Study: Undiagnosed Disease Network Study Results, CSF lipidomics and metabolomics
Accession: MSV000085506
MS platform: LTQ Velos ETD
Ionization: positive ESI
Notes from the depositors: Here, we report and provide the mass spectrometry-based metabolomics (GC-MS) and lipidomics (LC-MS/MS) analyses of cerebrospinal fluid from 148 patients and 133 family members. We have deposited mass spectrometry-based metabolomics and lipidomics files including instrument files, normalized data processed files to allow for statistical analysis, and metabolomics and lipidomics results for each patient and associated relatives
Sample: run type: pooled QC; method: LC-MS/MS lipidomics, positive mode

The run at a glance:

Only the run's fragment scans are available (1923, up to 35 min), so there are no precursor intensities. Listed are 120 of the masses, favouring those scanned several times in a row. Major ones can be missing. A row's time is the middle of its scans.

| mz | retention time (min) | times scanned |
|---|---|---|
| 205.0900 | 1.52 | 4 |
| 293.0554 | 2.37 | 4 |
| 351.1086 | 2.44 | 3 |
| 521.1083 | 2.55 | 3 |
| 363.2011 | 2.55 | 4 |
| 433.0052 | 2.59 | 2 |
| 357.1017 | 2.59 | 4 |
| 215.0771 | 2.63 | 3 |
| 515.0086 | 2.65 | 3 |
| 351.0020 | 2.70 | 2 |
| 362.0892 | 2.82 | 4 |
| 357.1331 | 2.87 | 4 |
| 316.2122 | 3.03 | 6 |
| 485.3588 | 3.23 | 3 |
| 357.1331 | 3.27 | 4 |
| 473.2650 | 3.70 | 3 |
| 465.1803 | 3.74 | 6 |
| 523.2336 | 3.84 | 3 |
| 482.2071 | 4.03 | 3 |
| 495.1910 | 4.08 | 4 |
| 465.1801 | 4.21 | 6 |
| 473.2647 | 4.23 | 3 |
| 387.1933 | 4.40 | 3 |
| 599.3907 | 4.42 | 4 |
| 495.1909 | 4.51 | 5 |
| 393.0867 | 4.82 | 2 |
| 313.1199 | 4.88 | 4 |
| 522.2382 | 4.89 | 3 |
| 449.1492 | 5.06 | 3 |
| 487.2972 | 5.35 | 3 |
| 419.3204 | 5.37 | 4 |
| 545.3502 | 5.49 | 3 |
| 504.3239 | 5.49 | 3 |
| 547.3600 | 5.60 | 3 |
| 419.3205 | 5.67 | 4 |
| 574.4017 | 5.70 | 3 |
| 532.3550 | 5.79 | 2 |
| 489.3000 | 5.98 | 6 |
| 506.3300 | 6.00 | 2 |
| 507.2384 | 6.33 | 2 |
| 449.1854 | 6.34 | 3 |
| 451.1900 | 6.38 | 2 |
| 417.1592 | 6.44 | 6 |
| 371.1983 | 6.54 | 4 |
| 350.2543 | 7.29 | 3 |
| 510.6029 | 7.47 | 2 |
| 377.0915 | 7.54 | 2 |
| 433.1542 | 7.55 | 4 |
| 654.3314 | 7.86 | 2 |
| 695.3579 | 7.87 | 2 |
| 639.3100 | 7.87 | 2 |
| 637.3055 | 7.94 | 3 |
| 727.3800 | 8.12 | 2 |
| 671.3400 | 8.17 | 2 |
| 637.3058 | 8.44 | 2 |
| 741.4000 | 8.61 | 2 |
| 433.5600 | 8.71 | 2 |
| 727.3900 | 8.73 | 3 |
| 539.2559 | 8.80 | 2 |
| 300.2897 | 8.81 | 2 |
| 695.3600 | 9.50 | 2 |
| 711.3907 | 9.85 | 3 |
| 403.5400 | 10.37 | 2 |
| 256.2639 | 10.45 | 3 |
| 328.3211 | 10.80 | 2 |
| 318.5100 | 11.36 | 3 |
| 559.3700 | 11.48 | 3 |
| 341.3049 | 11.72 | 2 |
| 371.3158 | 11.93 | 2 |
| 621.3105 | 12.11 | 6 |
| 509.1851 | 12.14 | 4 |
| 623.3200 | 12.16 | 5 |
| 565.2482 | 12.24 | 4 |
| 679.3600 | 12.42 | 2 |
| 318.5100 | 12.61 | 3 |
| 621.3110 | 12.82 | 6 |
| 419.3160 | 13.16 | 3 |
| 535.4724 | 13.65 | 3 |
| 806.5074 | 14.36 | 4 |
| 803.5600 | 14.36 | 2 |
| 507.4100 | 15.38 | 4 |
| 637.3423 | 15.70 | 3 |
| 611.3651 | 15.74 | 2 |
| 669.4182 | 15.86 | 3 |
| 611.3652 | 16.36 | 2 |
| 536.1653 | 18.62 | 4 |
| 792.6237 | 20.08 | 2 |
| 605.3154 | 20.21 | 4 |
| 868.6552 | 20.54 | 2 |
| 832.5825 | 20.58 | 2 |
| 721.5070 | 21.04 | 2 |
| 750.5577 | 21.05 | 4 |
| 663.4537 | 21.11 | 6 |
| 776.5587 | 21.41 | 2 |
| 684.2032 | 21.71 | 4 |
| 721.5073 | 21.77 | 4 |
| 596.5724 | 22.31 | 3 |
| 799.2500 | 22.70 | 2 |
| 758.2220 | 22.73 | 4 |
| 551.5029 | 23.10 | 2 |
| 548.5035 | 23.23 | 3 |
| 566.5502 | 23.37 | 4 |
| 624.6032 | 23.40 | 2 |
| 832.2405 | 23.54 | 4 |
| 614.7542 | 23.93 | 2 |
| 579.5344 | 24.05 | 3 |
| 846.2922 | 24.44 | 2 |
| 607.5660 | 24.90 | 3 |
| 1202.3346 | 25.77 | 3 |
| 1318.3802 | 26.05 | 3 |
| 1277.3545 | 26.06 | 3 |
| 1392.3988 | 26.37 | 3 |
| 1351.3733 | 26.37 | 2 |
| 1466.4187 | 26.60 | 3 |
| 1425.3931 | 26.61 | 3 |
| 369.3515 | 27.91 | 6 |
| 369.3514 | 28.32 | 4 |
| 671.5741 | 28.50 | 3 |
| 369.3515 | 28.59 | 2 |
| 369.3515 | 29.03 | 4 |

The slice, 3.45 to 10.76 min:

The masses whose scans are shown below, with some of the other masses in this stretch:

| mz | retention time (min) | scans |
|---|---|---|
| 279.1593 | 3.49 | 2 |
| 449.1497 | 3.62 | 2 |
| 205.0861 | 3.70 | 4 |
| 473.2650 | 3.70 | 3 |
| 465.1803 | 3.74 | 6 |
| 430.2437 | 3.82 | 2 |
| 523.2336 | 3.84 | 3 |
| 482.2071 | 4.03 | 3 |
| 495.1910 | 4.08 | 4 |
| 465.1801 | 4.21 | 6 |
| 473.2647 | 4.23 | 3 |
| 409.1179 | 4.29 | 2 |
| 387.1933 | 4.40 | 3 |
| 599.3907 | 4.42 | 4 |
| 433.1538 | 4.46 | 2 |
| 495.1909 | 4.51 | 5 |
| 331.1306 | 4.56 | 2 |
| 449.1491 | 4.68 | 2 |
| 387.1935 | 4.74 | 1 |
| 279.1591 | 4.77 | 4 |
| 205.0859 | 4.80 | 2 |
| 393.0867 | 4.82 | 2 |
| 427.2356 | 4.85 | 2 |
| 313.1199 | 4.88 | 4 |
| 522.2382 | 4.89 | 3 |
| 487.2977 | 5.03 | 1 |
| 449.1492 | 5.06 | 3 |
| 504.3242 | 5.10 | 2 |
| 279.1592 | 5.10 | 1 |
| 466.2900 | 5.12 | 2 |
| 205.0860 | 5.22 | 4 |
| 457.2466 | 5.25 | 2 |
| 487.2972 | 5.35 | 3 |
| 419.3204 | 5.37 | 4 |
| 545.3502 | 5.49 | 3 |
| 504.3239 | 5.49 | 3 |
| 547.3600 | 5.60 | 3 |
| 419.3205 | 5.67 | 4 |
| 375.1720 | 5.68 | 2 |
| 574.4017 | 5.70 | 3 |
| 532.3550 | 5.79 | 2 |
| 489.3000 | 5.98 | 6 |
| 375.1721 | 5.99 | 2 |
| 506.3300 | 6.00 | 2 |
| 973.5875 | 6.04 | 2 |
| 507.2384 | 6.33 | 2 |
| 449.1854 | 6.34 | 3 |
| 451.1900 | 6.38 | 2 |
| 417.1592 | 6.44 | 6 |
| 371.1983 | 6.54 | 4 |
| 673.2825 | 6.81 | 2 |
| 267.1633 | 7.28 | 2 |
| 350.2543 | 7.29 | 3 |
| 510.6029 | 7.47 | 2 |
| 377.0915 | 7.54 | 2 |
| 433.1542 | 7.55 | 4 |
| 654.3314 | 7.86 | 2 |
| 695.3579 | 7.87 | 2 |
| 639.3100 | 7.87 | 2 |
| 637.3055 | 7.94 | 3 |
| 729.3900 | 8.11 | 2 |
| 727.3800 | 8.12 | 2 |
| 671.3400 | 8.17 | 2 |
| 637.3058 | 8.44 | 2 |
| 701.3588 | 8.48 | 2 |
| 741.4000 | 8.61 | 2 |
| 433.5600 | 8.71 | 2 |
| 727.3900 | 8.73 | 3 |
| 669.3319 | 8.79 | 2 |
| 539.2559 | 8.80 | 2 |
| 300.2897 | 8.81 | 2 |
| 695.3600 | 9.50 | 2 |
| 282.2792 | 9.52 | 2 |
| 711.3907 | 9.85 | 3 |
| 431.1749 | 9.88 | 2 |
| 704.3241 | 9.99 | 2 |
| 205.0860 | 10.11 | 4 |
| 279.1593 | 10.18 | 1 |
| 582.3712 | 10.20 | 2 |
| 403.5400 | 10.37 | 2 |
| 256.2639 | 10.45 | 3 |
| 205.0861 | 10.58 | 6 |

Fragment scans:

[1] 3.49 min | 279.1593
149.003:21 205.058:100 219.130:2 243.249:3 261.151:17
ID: Ion formula C16H23O4+; adduct and structure open. A better scan would help confirm this. Some main peaks are unassigned, so the spectrum may be mixed.

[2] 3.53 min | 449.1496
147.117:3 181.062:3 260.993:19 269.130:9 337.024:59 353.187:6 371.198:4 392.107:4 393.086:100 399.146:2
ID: Ranked ion formulas (unconfirmed): C19H31O8P2+, score 0.22; C24H27NaO5P+, score 0.11.

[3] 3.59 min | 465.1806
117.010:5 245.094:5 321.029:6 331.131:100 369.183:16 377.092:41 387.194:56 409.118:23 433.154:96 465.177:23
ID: Losses from the precursor: CH4O to 433.154, C4H8 to 409.118. Ranked ion formulas (unconfirmed): C20H35O8P2+, score 0.79. If right, neutral C20H34O8P2, [M+H]+. Assuming C20H35O8P2+: assigned ions: 433.154 C19H31O7P2+, 409.118 C16H27O8P2+, 377.092 C15H23O7P2+, 369.183 C19H30O5P+, 321.029 C11H15O7P2+, 245.094 C11H18O4P+.

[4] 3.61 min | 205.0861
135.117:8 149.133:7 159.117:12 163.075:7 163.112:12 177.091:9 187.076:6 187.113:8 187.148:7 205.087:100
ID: Tentative composition C12H13O3+.

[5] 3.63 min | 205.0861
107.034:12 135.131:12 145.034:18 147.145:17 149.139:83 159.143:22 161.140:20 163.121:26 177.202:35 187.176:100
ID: Tentative composition C12H13O3+. A better scan would help confirm this. Some main peaks are unassigned, so the spectrum may be mixed.

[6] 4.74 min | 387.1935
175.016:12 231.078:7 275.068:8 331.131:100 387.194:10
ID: Losses from the precursor: C4H8 to 331.131. Ranked ion formulas (unconfirmed): C19H32O6P+, score 0.57. Assuming C19H32O6P+: fragments: 331.131 C15H24O6P+, 275.068 C11H16O6P+, 231.078 C10H16O4P+, 175.016 C6H8O4P+.

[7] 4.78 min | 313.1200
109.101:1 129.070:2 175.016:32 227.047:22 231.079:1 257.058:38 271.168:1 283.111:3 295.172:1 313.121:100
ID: Losses from the precursor: C4H8 to 257.058. Ranked ion formulas (unconfirmed): C15H22O5P+, score 0.76; C20H18NaO2+, score 0.12. If right, neutral C15H21O5P, [M+H]+. Assuming C15H22O5P+: peaks explained: 283.111 C14H20O4P+, 257.058 C11H14O5P+, 227.047 C10H12O4P+, 175.016 C6H8O4P+, 129.070 C10H9+.

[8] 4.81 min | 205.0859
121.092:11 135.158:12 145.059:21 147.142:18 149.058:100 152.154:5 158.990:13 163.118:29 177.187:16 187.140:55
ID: Ion formula C12H13O3+; adduct and structure open. A better scan would help confirm this. Some main peaks are unassigned, so the spectrum may be mixed.

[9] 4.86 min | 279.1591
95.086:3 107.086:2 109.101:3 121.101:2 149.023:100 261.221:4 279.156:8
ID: Tentatively Dibutyl phthalate, CCCCOC(=O)c1ccccc1C(=O)OCCCC or a related isomer (C16H22O4, [M+H]+). (p = 0.51). Likely class: Benzene and substituted derivatives.
Peak assignments: 149.023 C8H5O3+

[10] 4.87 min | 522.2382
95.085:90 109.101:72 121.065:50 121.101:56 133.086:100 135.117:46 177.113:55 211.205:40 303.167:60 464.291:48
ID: Tentative composition C32H32N3O4+. A better scan would help confirm this. (p = 0.71).
Peak assignments: 95.085 C7H11+; 109.101 C8H13+; 121.065 C8H9O+; 121.101 C9H13+; 135.117 C10H15+

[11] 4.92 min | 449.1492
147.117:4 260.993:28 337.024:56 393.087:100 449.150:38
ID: Losses from the precursor: C4H8 to 393.087. Ranked ion formulas (unconfirmed): C19H31O8P2+, score 0.44; C24H27NaO5P+, score 0.10.

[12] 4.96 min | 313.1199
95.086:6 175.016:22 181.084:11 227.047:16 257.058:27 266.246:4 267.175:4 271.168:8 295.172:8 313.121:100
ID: Losses from the precursor: C4H8 to 257.058. Fragments with one fitting formula: 95.086 C7H11+. Ranked ion formulas (unconfirmed): C15H22O5P+, score 0.41.

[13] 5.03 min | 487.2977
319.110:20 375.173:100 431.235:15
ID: [M+H]+ of C29H43O4P; best candidate, uncertain: CC(C)(C)c1cc2c(c(C(C)(C)C)c1)OP(=O)(O)Oc1c(cc(C(C)(C)C)cc1C(C)(C)C)C2. (p = 0.54). Likely class: Organic phosphoric acids and derivatives.
Peak assignments: 319.110 C17H20O4P+; 375.173 C21H28O4P+; 431.235 C25H36O4P+
Structure candidates for C29H43O4P [M+H]+, most likely first: CC(C)(C)c1cc2c(c(C(C)(C)C)c1)OP(=O)(O)Oc1c(cc(C(C)(C)C)cc1C(C)(C)C)C2: 54%; CC(C)(C)c1ccc2c(C(C)(C)C)c1Cc1c(C(C)(C)C)ccc(c1C(C)(C)C)OP(=O)(O)O2: 4%; COP1(=O)Oc2c(cc(C(C)(C)C)cc2C(C)(C)C)-c2cc(C(C)(C)C)cc(C(C)(C)C)c2O1: 4%; CC(C)(C)c1cc2c(c(C(C)(C)C)c1)Cc1c(cc(C(C)(C)C)cc1C(C)(C)C)OP(=O)(O)O2: 4%; none of these: 34%

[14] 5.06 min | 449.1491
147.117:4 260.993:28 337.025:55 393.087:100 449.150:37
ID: Losses from the precursor: C4H8 to 393.087. Ranked ion formulas (unconfirmed): C19H31O8P2+, score 0.45; C24H27NaO5P+, score 0.11.

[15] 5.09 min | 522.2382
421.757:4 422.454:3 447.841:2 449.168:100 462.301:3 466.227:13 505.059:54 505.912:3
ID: Tentative composition C32H32N3O4+. A better scan would help confirm this. Some main peaks are unassigned, so the spectrum may be mixed.

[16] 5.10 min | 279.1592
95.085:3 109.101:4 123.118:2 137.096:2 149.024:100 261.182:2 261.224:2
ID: Tentatively Dibutyl phthalate, CCCCOC(=O)c1ccccc1C(=O)OCCCC or a related isomer (C16H22O4, [M+H]+). (p = 0.51).
Peak assignments: 149.024 C8H5O3+

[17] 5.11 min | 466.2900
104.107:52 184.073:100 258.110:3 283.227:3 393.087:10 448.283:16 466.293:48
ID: Fragments with one fitting formula: 104.107 C5H14NO+. Commonly read as 104.107 (choline), though other structures fit. Ranked ion formulas (unconfirmed): C24H40N3O6+, score 0.26.

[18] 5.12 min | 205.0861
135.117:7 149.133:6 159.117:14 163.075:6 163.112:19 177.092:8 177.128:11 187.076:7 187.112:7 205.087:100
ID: Tentative composition C12H13O3+. A better scan would help confirm this.

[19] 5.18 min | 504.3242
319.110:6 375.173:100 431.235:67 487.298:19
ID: Elutes with scan 13, and the two masses fit one molecule, C29H43O4P, as [M+H]+ there and [M+NH4]+ here. So this ion is probably C29H47NO4P+.
Peak assignments: 319.110 C17H20O4P+; 375.173 C21H28O4P+; 431.235 C25H36O4P+; 487.298 C29H44O4P+
Structure candidates for C29H43O4P [M+NH4]+, most likely first: CC(C)(C)c1cc2c(c(C(C)(C)C)c1)OP(=O)(O)Oc1c(cc(C(C)(C)C)cc1C(C)(C)C)C2: 47%; none of these: 53%

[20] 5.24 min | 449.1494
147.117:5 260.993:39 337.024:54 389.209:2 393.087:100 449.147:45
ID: Losses from the precursor: C4H8 to 393.087. Ranked ion formulas (unconfirmed): C20H25N4O6S+, score 0.69. If right, neutral C20H24N4O6S, [M+H]+. Assuming C20H25N4O6S+: assigned product ions: 393.087 C16H17N4O6S+, 337.024 C12H9N4O6S+, 260.993 C6H5N4O6S+, 147.117 C11H15+.

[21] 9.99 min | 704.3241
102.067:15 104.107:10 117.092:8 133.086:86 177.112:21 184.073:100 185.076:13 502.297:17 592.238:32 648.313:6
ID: Fragments with one fitting formula: 133.086 C6H13O3+, 117.092 C6H13O2+, 104.107 C5H14NO+. Commonly read as 133.086 (polyethylene glycol unit), though other structures fit.

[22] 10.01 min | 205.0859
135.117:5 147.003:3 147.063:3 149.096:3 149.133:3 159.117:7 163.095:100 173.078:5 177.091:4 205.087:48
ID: Tentative composition C12H13O3+. A better scan would help confirm this.

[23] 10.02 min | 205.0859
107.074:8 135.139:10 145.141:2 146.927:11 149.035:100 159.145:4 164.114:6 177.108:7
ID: Tentative composition C12H13O3+. Some main peaks are unassigned, so the spectrum may be mixed.

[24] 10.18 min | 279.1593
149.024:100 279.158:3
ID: C16H23O4+; most likely C16H22O4 as [M+H]+. No structure assigned. A better scan would help confirm this. (p = 0.82).
Peak assignments: 149.024 C8H5O3+; 279.158 C16H23O4+ (precursor)
Structure candidates for C16H22O4 [M+H]+, most likely first: Dibutyl phthalate, CCCCOC(=O)c1ccccc1C(=O)OCCCC: 32%; Octyl hydrogen phthalate, CCCCCCCCOC(=O)c1ccccc1C(=O)O: 5%; Diisobutyl phthalate, CC(C)COC(=O)c1ccccc1C(=O)OCC(C)C: 4%; none of these: 59%

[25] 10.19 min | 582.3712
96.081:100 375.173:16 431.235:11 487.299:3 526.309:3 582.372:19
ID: Fragments with one fitting formula: 96.081 C6H10N+. Ranked ion formulas (unconfirmed): C35H53NO4P+, score 0.22.

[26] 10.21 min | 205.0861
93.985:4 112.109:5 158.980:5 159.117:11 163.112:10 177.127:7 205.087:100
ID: Tentative composition C12H13O3+. A better scan would help confirm this.

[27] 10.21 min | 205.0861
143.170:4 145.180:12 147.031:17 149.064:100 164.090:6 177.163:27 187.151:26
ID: Tentative composition C12H13O3+. A better scan would help confirm this. Some main peaks are unassigned, so the spectrum may be mixed.

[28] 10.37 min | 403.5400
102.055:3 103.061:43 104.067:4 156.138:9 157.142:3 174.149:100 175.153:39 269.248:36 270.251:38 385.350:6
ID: Fragments with one fitting formula: 174.149 C9H20NO2+, 156.138 C9H18NO+.

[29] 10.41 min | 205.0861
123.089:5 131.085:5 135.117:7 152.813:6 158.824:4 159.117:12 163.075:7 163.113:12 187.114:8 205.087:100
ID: Tentative composition C12H13O3+.

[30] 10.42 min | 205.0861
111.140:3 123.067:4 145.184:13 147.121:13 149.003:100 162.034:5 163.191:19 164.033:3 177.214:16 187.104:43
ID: Tentative composition C12H13O3+. A better scan would help confirm this. Some main peaks are unassigned, so the spectrum may be mixed.

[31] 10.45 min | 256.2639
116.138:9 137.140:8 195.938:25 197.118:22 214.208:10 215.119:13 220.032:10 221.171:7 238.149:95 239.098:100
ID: Tentative composition C16H34NO+. A better scan would help confirm this.

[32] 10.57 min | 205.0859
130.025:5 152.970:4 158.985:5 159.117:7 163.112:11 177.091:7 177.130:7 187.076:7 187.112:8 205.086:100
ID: Tentative composition C12H13O3+. A better scan would help confirm this.

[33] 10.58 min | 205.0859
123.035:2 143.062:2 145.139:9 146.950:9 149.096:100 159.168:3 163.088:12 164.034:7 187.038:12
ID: C12H13O3+; most likely C12H12O3 as [M+H]+. No structure assigned. (p = 0.72).
Peak assignments: 149.096 C10H13O+
Structure candidates for C12H12O3 [M+H]+, most likely first: 4-ethyl-7-methoxycoumarin, CCc1cc(=O)oc2cc(OC)ccc12: 35%; CC(C)=C1C2C=CC1C1C(=O)OC(=O)C21: 3%; none of these: 62%

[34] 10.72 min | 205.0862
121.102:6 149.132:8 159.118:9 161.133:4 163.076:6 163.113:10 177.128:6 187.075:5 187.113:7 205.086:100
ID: Tentative composition C12H13O3+. A better scan would help confirm this.

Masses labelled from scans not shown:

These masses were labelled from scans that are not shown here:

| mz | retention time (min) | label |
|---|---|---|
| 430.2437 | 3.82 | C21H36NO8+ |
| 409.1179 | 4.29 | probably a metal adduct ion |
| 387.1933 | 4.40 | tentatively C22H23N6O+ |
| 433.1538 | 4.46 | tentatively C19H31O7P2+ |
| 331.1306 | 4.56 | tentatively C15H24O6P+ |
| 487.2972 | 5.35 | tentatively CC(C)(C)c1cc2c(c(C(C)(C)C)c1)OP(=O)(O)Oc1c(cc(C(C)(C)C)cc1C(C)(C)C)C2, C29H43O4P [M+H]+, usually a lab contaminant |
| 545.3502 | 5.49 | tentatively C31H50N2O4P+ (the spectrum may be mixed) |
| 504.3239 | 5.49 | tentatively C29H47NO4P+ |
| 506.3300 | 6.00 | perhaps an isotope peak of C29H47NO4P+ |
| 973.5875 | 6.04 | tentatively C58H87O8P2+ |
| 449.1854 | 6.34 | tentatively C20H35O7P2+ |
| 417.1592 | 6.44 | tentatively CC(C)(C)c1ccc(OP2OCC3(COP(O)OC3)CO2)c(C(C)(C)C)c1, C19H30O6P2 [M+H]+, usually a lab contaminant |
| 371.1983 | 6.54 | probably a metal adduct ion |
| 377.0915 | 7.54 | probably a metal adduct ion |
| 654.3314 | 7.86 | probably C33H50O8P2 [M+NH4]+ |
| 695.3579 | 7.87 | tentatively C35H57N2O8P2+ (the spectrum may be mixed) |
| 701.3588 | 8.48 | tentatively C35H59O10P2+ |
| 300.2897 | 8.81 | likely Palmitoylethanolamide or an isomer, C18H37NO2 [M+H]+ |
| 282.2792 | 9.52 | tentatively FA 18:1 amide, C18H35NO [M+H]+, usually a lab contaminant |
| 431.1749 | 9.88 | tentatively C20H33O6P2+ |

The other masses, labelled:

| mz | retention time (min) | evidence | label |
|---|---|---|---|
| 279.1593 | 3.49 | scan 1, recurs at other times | probably C16H23O4+ (the spectrum may be mixed) (perhaps background, or a peak's tail) |
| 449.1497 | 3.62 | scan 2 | not assigned |
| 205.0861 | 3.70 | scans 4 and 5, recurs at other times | tentatively C12H13O3+ (perhaps background, or a peak's tail) |
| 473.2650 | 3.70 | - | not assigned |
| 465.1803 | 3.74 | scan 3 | not assigned |
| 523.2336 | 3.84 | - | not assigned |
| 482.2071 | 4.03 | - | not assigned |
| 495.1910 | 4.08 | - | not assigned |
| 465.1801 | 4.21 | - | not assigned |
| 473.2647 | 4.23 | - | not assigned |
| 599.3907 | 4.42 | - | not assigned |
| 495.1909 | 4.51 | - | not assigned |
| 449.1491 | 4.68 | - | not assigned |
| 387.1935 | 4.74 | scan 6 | not assigned |
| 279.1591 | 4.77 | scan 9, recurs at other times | tentatively Dibutyl phthalate or an isomer, C16H22O4 [M+H]+, usually a lab contaminant (perhaps background, or a peak's tail) |
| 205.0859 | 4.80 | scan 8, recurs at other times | probably C12H13O3+ (the spectrum may be mixed) (perhaps background, or a peak's tail) |
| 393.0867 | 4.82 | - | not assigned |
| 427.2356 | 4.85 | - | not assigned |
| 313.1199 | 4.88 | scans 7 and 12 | not assigned |
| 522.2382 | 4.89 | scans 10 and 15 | tentatively C32H32N3O4+ |
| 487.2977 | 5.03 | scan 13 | tentatively CC(C)(C)c1cc2c(c(C(C)(C)C)c1)OP(=O)(O)Oc1c(cc(C(C)(C)C)cc1C(C)(C)C)C2, C29H43O4P [M+H]+, usually a lab contaminant |
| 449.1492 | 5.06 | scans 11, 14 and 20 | not assigned |
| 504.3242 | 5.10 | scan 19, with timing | probably [M+NH4]+ of the molecule that gives 487.2977 (C29H43O4P), usually a lab contaminant |
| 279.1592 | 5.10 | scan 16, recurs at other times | tentatively Dibutyl phthalate or an isomer, C16H22O4 [M+H]+, usually a lab contaminant (perhaps background, or a peak's tail) |
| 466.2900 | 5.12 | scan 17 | not assigned |
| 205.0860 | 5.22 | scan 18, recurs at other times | tentatively C12H13O3+ (perhaps background, or a peak's tail) |
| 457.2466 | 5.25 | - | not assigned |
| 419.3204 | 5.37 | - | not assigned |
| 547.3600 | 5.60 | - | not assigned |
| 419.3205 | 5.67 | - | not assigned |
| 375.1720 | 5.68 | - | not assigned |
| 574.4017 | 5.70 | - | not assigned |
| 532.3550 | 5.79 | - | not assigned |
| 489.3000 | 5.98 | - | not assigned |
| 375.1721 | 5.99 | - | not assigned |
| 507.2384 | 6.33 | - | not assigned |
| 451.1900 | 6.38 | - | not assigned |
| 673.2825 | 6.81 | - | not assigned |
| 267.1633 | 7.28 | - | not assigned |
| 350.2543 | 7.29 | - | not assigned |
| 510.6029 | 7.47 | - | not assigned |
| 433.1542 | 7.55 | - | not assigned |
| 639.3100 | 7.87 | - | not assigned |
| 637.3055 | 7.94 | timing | probably [M+H]+ of the molecule that gives 654.3314 (C33H50O8P2) |
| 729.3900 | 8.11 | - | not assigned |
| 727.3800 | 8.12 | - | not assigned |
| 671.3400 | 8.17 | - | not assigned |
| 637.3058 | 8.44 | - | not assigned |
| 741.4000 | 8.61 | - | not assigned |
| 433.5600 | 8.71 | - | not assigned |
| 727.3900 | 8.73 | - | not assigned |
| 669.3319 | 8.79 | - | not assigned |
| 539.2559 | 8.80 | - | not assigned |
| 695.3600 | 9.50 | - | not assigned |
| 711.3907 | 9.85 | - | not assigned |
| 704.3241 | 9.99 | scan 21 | not assigned |
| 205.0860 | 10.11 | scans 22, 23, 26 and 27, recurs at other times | tentatively C12H13O3+ (perhaps background, or a peak's tail) |
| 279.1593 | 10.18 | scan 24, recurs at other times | probably C16H22O4 [M+H]+ (perhaps background, or a peak's tail) |
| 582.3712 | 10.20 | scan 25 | not assigned |
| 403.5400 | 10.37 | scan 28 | not assigned |
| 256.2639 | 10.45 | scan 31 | tentatively C16H34NO+ |
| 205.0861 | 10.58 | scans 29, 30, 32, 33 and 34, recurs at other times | probably C12H12O3 [M+H]+ (perhaps background, or a peak's tail) |

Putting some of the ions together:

- At 5.03 min, 2 masses probably come from one molecule, tentatively CC(C)(C)c1cc2c(c(C(C)(C)C)c1)OP(=O)(O)Oc1c(cc(C(C)(C)C)cc1C(C)(C)C)C2 (C29H43O4P), usually a lab contaminant: 487.2977 [M+H]+ and 504.3242 [M+NH4]+.
- At 7.86 min, 2 masses probably come from one molecule, C33H50O8P2: 654.3314 [M+NH4]+ and 637.3055 [M+H]+.